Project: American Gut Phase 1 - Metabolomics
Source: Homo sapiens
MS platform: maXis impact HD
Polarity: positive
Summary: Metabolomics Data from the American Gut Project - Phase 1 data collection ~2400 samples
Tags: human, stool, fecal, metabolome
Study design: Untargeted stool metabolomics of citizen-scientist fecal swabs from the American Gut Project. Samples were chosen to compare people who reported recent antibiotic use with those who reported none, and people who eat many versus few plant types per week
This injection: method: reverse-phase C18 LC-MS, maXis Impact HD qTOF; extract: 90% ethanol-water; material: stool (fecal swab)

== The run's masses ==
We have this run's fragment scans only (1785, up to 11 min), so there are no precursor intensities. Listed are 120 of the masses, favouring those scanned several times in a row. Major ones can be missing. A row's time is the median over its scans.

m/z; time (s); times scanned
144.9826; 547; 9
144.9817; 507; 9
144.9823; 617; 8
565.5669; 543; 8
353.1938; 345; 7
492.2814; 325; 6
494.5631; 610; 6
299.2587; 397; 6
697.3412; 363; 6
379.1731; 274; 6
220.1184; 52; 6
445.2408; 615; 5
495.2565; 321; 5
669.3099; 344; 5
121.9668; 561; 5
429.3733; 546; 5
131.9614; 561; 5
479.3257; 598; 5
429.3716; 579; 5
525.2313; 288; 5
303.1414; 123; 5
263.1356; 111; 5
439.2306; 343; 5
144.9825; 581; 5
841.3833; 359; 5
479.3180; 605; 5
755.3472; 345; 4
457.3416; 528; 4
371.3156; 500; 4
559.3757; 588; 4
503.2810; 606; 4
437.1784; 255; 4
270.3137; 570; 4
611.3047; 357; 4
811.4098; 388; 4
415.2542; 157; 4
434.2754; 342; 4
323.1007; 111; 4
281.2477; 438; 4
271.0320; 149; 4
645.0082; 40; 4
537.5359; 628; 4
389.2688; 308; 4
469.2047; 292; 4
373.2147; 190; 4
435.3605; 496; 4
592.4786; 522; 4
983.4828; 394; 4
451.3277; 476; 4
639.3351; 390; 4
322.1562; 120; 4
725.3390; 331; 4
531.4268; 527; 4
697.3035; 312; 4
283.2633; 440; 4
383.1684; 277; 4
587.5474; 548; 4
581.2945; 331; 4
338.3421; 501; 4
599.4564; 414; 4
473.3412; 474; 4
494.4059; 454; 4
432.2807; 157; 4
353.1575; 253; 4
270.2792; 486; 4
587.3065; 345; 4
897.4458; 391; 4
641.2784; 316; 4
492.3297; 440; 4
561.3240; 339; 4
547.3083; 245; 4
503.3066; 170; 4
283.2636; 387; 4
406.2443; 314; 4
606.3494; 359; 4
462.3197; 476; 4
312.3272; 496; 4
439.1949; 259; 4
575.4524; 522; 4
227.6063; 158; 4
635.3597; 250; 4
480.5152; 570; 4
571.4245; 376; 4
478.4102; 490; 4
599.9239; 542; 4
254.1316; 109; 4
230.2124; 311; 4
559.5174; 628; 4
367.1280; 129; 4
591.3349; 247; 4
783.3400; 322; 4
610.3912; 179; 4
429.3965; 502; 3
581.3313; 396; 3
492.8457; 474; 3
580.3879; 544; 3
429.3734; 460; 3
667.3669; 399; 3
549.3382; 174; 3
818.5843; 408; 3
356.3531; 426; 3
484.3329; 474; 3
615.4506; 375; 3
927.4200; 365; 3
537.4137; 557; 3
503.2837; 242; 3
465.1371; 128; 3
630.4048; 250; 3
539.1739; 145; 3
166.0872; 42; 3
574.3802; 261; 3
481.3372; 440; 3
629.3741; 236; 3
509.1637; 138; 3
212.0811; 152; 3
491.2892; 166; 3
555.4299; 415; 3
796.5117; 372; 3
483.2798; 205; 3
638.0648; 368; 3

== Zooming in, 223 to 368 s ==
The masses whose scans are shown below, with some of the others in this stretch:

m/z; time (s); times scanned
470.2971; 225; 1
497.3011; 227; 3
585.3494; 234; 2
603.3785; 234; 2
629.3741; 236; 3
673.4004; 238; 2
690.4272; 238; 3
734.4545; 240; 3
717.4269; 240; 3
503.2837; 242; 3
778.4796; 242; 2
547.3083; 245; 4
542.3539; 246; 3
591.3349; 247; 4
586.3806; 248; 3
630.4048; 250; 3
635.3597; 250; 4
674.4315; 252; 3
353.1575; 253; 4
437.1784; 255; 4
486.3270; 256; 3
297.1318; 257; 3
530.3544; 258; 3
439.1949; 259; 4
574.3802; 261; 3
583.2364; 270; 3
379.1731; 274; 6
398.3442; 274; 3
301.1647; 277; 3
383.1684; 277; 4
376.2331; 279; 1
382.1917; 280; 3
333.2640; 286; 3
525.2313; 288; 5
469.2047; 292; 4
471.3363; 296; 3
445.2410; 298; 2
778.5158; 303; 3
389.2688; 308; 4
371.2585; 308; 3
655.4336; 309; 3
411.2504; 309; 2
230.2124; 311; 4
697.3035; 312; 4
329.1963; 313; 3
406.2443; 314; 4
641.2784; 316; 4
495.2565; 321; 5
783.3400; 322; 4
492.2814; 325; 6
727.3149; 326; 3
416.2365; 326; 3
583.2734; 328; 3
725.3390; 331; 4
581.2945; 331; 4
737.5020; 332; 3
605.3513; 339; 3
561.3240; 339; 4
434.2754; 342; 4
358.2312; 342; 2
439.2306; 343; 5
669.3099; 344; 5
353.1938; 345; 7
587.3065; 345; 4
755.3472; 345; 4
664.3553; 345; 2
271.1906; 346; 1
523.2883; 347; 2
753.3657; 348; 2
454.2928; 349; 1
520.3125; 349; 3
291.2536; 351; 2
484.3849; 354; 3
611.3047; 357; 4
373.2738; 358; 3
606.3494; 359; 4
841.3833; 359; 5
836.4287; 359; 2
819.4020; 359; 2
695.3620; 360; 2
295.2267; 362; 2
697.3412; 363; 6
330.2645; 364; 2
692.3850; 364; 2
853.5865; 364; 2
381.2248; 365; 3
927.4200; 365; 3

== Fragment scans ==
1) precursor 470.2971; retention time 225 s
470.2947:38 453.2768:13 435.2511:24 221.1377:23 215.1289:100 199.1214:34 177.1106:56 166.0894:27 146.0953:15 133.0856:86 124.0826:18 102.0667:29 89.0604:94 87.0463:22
Composition C21H44NO10+; not identified further. (p = 0.95)

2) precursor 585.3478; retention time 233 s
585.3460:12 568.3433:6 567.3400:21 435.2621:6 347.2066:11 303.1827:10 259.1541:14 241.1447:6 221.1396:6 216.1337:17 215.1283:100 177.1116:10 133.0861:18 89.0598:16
C27H53O13+; most likely C27H52O13 as [M+H]+. No structure assigned. (p = 0.93).
Candidates for C27H52O13 [M+H]+, with the chance of each:
O=C(O)CCCCCCCC(=O)OCCOCCOCCOCCOCCOCCOCCOCCOCCO (in silico) (0.17)
O=C(CCCCCCCC(=O)OCCOCCOCCOCCOCCO)OCCOCCOCCOCCO (in silico) (0.04)
none of these (0.79)

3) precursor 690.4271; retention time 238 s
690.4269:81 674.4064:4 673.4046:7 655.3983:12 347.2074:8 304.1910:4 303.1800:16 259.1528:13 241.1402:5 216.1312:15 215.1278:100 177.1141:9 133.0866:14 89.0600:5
C31H64NO15+; most likely C31H60O15 as [M+NH4]+. No structure assigned. (p = 0.92).
Candidates for C31H60O15 [M+NH4]+, with the chance of each:
O=C(O)CCCCCCCC(=O)OCCOCCOCCOCCOCCOCCOCCOCCOCCOCCOCCO (in silico) (0.19)
none of these (0.81)

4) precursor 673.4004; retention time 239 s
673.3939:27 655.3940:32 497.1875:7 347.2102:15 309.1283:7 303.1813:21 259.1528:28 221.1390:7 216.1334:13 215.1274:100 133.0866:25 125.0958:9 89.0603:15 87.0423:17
Comes out with scan 3, and the two masses fit one molecule, C31H60O15, as [M+NH4]+ there and [M+H]+ here. That would make the ion C31H61O15+.
Candidates for C31H60O15 [M+H]+, with the chance of each:
O=C(O)CCCCCCCC(=O)OCCOCCOCCOCCOCCOCCOCCOCCOCCOCCOCCO (in silico) (0.22)
none of these (0.78)

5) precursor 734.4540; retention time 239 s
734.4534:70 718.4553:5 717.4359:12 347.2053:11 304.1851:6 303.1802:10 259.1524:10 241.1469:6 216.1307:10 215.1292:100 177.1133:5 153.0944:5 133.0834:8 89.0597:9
Composition C33H68NO16+; not identified further. (p = 0.95)

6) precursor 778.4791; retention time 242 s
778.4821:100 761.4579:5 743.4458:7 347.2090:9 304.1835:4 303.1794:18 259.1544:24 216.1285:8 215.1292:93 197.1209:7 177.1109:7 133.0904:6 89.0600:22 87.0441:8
Composition C35H72NO17+; not identified further. (p = 0.99)

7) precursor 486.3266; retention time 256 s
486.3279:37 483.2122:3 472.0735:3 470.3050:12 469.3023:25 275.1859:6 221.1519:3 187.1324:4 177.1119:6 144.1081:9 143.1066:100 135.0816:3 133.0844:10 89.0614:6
C22H48NO10+; most likely C22H44O10 as [M+NH4]+. No structure assigned. (p = 0.95).
Candidates for C22H44O10 [M+NH4]+, with the chance of each:
CCCCCC(=O)OCCOCCOCCOCCOCCOCCOCCOCCO (0.45)
none of these (0.55)

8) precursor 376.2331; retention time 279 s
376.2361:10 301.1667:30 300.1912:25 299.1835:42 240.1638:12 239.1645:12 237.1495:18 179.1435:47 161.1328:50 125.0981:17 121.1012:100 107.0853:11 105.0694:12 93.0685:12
C18H34NO7+; most likely C18H30O7 as [M+NH4]+. No structure assigned. (p = 0.94)

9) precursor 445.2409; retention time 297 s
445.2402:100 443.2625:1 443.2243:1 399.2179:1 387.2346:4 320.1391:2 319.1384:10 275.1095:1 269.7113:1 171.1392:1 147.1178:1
C20H38NaO9+; most likely C20H38O9 as [M+Na]+. No structure assigned. (p = 0.99). Likely class: Carboxylic acids and derivatives.
Candidates for C20H38O9 [M+Na]+, with the chance of each:
CCCCCCCC(=O)OCCOCCOCCOCCOCCOCC(=O)O (0.36)
CCCCC(CC)C(=O)OCCOCCOCCOCCOCCOCC(=O)O (0.24)
none of these (0.40)

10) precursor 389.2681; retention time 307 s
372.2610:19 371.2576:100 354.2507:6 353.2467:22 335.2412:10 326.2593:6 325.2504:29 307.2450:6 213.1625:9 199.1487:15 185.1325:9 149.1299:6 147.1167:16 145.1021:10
Composition C24H37O4+; not identified further. (p = 1.00) Likely class: Steroids and steroid derivatives. May be an in-source fragment.

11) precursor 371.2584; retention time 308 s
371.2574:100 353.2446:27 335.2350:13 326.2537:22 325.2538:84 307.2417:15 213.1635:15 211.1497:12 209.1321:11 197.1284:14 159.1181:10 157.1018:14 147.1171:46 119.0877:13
Composition C24H35O3+; not identified further. (p = 1.00). Likely class: Steroids and steroid derivatives.
Candidates for C24H34O3 [M+H]+, with the chance of each:
CC(CCC(=O)O)C1CCC2C3C=CC4C=CCCC4(C)C3CC(=O)C12C (in silico) (0.10)
3-Oxo-5beta-chola-8(14),11-dien-24-oic Acid, CC(CCC(=O)O)C1CCC2=C3CCC4CC(=O)CCC4(C)C3C=CC21C (0.04)
none of these (0.86)

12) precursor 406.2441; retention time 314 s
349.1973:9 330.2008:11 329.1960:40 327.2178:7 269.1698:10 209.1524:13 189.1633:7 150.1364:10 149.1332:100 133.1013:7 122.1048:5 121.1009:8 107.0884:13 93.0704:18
C19H36NO8+; most likely C19H32O8 as [M+NH4]+. No structure assigned. (p = 0.95) Likely class: Carboxylic acids and derivatives.

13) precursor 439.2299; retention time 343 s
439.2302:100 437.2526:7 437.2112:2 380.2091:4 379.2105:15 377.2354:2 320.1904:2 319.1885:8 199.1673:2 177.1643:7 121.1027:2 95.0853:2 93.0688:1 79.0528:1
C21H36NaO8+; most likely C21H36O8 as [M+Na]+. No structure assigned. (p = 0.97) Likely class: Carboxylic acids and derivatives.

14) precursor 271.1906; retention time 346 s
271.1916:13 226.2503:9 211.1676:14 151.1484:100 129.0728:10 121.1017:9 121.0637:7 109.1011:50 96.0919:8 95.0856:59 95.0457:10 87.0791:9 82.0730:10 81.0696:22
C15H27O4+; most likely C15H26O4 as [M+H]+. No structure assigned. (p = 0.90).
Candidates for C15H26O4 [M+H]+, with the chance of each:
[(Z)-2-acetyloxyundec-5-enyl] acetate, CCCCCC=CCCC(COC(C)=O)OC(C)=O (0.08)
CC(=O)OCCC1C(C)(C)CCCC1(C)OC(C)=O (0.04)
CCCCCC=CCC(CCOC(C)=O)OC(C)=O (in silico) (0.03)
none of these (0.85)

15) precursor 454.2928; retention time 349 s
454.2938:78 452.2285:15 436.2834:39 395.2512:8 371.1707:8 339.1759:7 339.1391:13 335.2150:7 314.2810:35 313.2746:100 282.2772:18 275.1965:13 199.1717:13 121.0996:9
[M+H]+ of LPE 16:0, C21H44NO7P (rule-based lipid annotation).

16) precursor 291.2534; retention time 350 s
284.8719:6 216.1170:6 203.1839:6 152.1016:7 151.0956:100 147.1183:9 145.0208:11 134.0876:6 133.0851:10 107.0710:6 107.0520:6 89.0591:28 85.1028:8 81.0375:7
C16H35O4+; most likely C16H34O4 as [M+H]+. No structure assigned. (p = 0.94) Likely class: Organooxygen compounds.

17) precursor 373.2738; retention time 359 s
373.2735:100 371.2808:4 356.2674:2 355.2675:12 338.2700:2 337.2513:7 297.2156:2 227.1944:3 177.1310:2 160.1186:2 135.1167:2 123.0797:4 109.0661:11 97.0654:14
Composition C24H37O3+; not identified further.

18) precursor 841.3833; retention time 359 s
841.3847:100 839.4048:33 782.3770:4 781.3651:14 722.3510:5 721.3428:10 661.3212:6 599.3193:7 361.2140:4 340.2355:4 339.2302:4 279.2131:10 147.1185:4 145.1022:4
Ion formula probably C39H62NaO18+. Another ion of the same compound would help confirm this.

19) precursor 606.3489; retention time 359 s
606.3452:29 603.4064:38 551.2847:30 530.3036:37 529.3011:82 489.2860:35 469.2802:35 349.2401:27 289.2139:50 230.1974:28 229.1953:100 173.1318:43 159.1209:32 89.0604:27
Ion formula probably C29H52NO12+. This scan alone may not settle the call. (p = 0.77)

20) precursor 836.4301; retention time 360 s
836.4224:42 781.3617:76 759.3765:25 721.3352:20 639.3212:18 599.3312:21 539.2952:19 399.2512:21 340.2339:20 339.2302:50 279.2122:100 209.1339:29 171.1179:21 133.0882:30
Ion formula probably C39H66NO18+. This scan alone may not settle the call.

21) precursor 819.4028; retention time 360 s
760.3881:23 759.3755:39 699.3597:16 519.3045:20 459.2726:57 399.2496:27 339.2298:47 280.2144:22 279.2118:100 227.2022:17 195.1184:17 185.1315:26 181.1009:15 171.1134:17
Ion formula probably C39H63O18+. This scan alone may not settle the call. (p = 0.76)

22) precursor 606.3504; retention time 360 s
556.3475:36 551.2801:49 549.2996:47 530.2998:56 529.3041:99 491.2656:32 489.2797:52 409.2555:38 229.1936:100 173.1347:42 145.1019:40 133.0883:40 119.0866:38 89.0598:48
Ion formula probably C29H52NO12+. This scan alone may not settle the call. (p = 0.76)

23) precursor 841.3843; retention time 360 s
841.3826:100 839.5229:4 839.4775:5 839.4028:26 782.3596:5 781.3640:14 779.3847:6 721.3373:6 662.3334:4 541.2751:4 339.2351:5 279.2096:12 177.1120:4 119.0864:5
Ion formula probably C39H62NaO18+. Another ion of the same compound would help confirm this. (p = 0.78)

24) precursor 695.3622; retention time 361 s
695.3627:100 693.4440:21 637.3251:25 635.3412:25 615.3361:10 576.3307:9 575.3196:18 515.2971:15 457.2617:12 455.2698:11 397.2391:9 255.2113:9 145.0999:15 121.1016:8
Composition C36H55O13+; not identified further. This scan alone may not settle the call.

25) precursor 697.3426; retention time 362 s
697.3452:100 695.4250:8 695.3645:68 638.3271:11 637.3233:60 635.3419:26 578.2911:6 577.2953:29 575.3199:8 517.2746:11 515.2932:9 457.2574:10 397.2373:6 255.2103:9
Precursor loses C2H4O2 to 637.3233.

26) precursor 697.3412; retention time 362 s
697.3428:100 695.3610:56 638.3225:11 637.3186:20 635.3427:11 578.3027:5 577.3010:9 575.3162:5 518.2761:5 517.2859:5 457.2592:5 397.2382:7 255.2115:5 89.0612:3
Ion formula probably C33H54NaO14+. This scan alone may not settle the call.

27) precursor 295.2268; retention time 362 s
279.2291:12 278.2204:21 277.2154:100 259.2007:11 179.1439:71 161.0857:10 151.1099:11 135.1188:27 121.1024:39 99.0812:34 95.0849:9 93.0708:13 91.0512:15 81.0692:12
Composition C18H31O3+; not identified further. This scan alone may not settle the call.

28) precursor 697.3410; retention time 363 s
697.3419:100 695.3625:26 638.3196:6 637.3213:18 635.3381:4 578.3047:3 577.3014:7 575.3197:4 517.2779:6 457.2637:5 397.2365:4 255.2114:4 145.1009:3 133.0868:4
Ion formula probably C33H54NaO14+. This scan alone may not settle the call. (p = 0.76)

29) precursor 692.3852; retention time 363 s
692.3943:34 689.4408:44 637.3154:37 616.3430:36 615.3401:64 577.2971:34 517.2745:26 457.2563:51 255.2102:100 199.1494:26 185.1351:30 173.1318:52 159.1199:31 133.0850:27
Ion formula probably C33H58NO14+. This scan alone may not settle the call. (p = 0.79)

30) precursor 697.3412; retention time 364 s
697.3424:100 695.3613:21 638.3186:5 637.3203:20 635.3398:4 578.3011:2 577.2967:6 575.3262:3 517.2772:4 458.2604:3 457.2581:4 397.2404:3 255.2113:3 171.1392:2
Ion formula probably C33H54NaO14+. This scan alone may not settle the call. (p = 0.76)

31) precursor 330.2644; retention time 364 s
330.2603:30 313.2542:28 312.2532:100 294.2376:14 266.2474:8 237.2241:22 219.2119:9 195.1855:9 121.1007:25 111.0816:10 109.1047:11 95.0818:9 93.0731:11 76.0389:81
Tentatively 3-hydroxyhexadecanoyl glycine, CCCCCCCCCCCCCC(O)CC(=O)NCC(=O)O or a related isomer (C18H35NO4, [M+H]+). This scan alone may not settle the call. (p = 0.54).
Candidates for C18H35NO4 [M+H]+, with the chance of each:
3-hydroxyhexadecanoyl glycine, CCCCCCCCCCCCCC(O)CC(=O)NCC(=O)O (0.29)
none of these (0.71)

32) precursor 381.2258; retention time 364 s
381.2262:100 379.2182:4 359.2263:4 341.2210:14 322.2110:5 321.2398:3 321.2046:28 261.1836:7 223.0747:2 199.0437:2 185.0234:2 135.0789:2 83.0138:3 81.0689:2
Ion formula probably C19H34NaO6+. This scan alone may not settle the call. (p = 0.80)

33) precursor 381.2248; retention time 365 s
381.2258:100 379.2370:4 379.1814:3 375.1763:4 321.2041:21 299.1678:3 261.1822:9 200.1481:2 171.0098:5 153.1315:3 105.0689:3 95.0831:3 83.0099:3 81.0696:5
Ion formula probably C19H34NaO6+. (p = 0.82)

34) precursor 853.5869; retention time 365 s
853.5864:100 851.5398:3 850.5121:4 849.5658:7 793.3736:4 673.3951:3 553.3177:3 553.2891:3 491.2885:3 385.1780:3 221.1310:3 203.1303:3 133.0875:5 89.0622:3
Ion formula probably C42H86NaO15+. Another ion of the same compound would help confirm this.

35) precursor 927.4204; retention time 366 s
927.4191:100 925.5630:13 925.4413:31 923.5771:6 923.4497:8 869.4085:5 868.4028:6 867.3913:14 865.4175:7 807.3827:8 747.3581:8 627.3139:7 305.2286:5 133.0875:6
Ion formula probably C43H68NaO20+. This scan alone may not settle the call.

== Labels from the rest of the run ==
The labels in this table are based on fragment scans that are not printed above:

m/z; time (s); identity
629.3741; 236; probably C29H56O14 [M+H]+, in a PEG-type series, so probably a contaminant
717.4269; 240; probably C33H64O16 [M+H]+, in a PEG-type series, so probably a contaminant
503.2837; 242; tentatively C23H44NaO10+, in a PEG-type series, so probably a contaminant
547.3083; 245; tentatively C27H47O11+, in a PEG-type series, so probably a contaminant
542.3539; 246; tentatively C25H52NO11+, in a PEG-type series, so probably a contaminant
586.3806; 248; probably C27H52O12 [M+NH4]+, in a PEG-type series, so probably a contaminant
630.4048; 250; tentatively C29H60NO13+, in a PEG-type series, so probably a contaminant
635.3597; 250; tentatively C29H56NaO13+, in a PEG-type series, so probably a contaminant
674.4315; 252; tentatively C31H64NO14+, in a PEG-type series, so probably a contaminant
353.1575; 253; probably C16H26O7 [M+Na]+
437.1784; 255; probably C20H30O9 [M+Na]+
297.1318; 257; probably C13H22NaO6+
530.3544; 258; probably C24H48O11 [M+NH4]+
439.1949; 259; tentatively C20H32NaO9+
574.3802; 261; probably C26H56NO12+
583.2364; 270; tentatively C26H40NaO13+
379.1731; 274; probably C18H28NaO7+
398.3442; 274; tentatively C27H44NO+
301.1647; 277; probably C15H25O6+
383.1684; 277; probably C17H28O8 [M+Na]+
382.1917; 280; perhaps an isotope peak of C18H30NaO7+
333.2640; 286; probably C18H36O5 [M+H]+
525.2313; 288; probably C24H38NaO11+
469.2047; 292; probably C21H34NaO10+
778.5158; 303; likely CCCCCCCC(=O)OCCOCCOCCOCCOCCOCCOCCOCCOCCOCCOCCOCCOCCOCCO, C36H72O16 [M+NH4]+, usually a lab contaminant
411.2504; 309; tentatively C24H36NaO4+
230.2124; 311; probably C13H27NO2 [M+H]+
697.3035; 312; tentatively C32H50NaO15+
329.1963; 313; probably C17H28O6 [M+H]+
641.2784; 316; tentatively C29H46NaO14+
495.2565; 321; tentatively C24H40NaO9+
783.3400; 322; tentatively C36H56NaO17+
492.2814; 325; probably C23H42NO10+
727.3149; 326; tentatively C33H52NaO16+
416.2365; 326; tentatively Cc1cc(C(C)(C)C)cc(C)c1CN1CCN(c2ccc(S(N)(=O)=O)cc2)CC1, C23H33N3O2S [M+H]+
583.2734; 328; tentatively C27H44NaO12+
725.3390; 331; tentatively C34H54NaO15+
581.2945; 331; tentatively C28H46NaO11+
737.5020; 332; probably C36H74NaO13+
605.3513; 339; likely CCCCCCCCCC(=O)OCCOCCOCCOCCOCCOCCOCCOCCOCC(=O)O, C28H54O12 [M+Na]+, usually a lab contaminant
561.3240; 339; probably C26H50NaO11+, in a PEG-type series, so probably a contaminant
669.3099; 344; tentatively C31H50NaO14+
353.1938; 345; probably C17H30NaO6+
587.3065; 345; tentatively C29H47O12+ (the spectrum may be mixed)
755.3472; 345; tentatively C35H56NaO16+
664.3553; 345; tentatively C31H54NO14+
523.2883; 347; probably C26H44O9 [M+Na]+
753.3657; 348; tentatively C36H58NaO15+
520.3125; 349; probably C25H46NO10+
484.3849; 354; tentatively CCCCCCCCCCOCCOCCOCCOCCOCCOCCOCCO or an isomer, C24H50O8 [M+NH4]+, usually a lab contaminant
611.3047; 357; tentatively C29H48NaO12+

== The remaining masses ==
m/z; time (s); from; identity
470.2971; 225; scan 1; C21H44NO10+
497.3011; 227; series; likely a PEG-type polymer or detergent, one of a series 44.026 Da apart in neutral mass
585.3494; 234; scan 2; probably C27H52O13 [M+H]+, in a PEG-type series, so probably a contaminant
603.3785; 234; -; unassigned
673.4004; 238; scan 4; probably C31H60O15 [M+H]+, in a PEG-type series, so probably a contaminant
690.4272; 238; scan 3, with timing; probably [M+NH4]+ of the molecule that gives 673.4004 (C31H60O15), in a PEG-type series, so probably a contaminant
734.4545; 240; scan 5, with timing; probably [M+NH4]+ of the molecule that gives 717.4269 (C33H64O16), in a PEG-type series, so probably a contaminant
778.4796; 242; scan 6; C35H72NO17+, in a PEG-type series, so probably a contaminant
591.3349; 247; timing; probably [M+Na]+ of the molecule that gives 586.3806 (C27H52O12), in a PEG-type series, so probably a contaminant
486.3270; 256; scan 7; probably C22H44O10 [M+NH4]+
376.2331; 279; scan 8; probably C18H30O7 [M+NH4]+
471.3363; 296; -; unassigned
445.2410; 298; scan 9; probably C20H38O9 [M+Na]+
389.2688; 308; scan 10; C24H37O4+
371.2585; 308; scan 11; C24H35O3+
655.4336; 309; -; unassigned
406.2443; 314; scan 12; probably C19H32O8 [M+NH4]+
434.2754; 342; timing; probably [M+NH4]+ of the molecule that gives 439.2306 (C21H36O8)
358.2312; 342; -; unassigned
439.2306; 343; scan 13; probably C21H36O8 [M+Na]+
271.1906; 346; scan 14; probably C15H26O4 [M+H]+
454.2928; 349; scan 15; LPE 16:0, C21H44NO7P [M+H]+
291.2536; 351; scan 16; probably C16H34O4 [M+H]+
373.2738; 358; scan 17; probably C24H37O3+
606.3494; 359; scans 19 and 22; tentatively C29H52NO12+
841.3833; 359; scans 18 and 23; tentatively C39H62NaO18+
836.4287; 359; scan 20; tentatively C39H66NO18+
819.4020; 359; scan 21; tentatively C39H63O18+
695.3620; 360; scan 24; probably C36H55O13+
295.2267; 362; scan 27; probably C18H31O3+
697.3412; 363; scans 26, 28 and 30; tentatively C33H54NaO14+
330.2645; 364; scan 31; tentatively 3-hydroxyhexadecanoyl glycine or an isomer, C18H35NO4 [M+H]+
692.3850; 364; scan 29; tentatively C33H58NO14+
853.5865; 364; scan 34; tentatively C42H86NaO15+
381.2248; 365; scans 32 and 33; tentatively C19H34NaO6+
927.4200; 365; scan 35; tentatively C43H68NaO20+

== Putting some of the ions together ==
- At 238 s, 2 masses probably come from one molecule, C31H60O15, in a PEG-type series, so probably a contaminant: 673.4004 [M+H]+ and 690.4272 [M+NH4]+.
- At 240 s, 2 masses probably come from one molecule, C33H64O16, in a PEG-type series, so probably a contaminant: 717.4269 [M+H]+ and 734.4545 [M+NH4]+.
- At 248 s, 2 masses probably come from one molecule, C27H52O12, in a PEG-type series, so probably a contaminant: 586.3806 [M+NH4]+ and 591.3349 [M+Na]+.
- At 343 s, 2 masses probably come from one molecule, C21H36O8: 439.2306 [M+Na]+ and 434.2754 [M+NH4]+.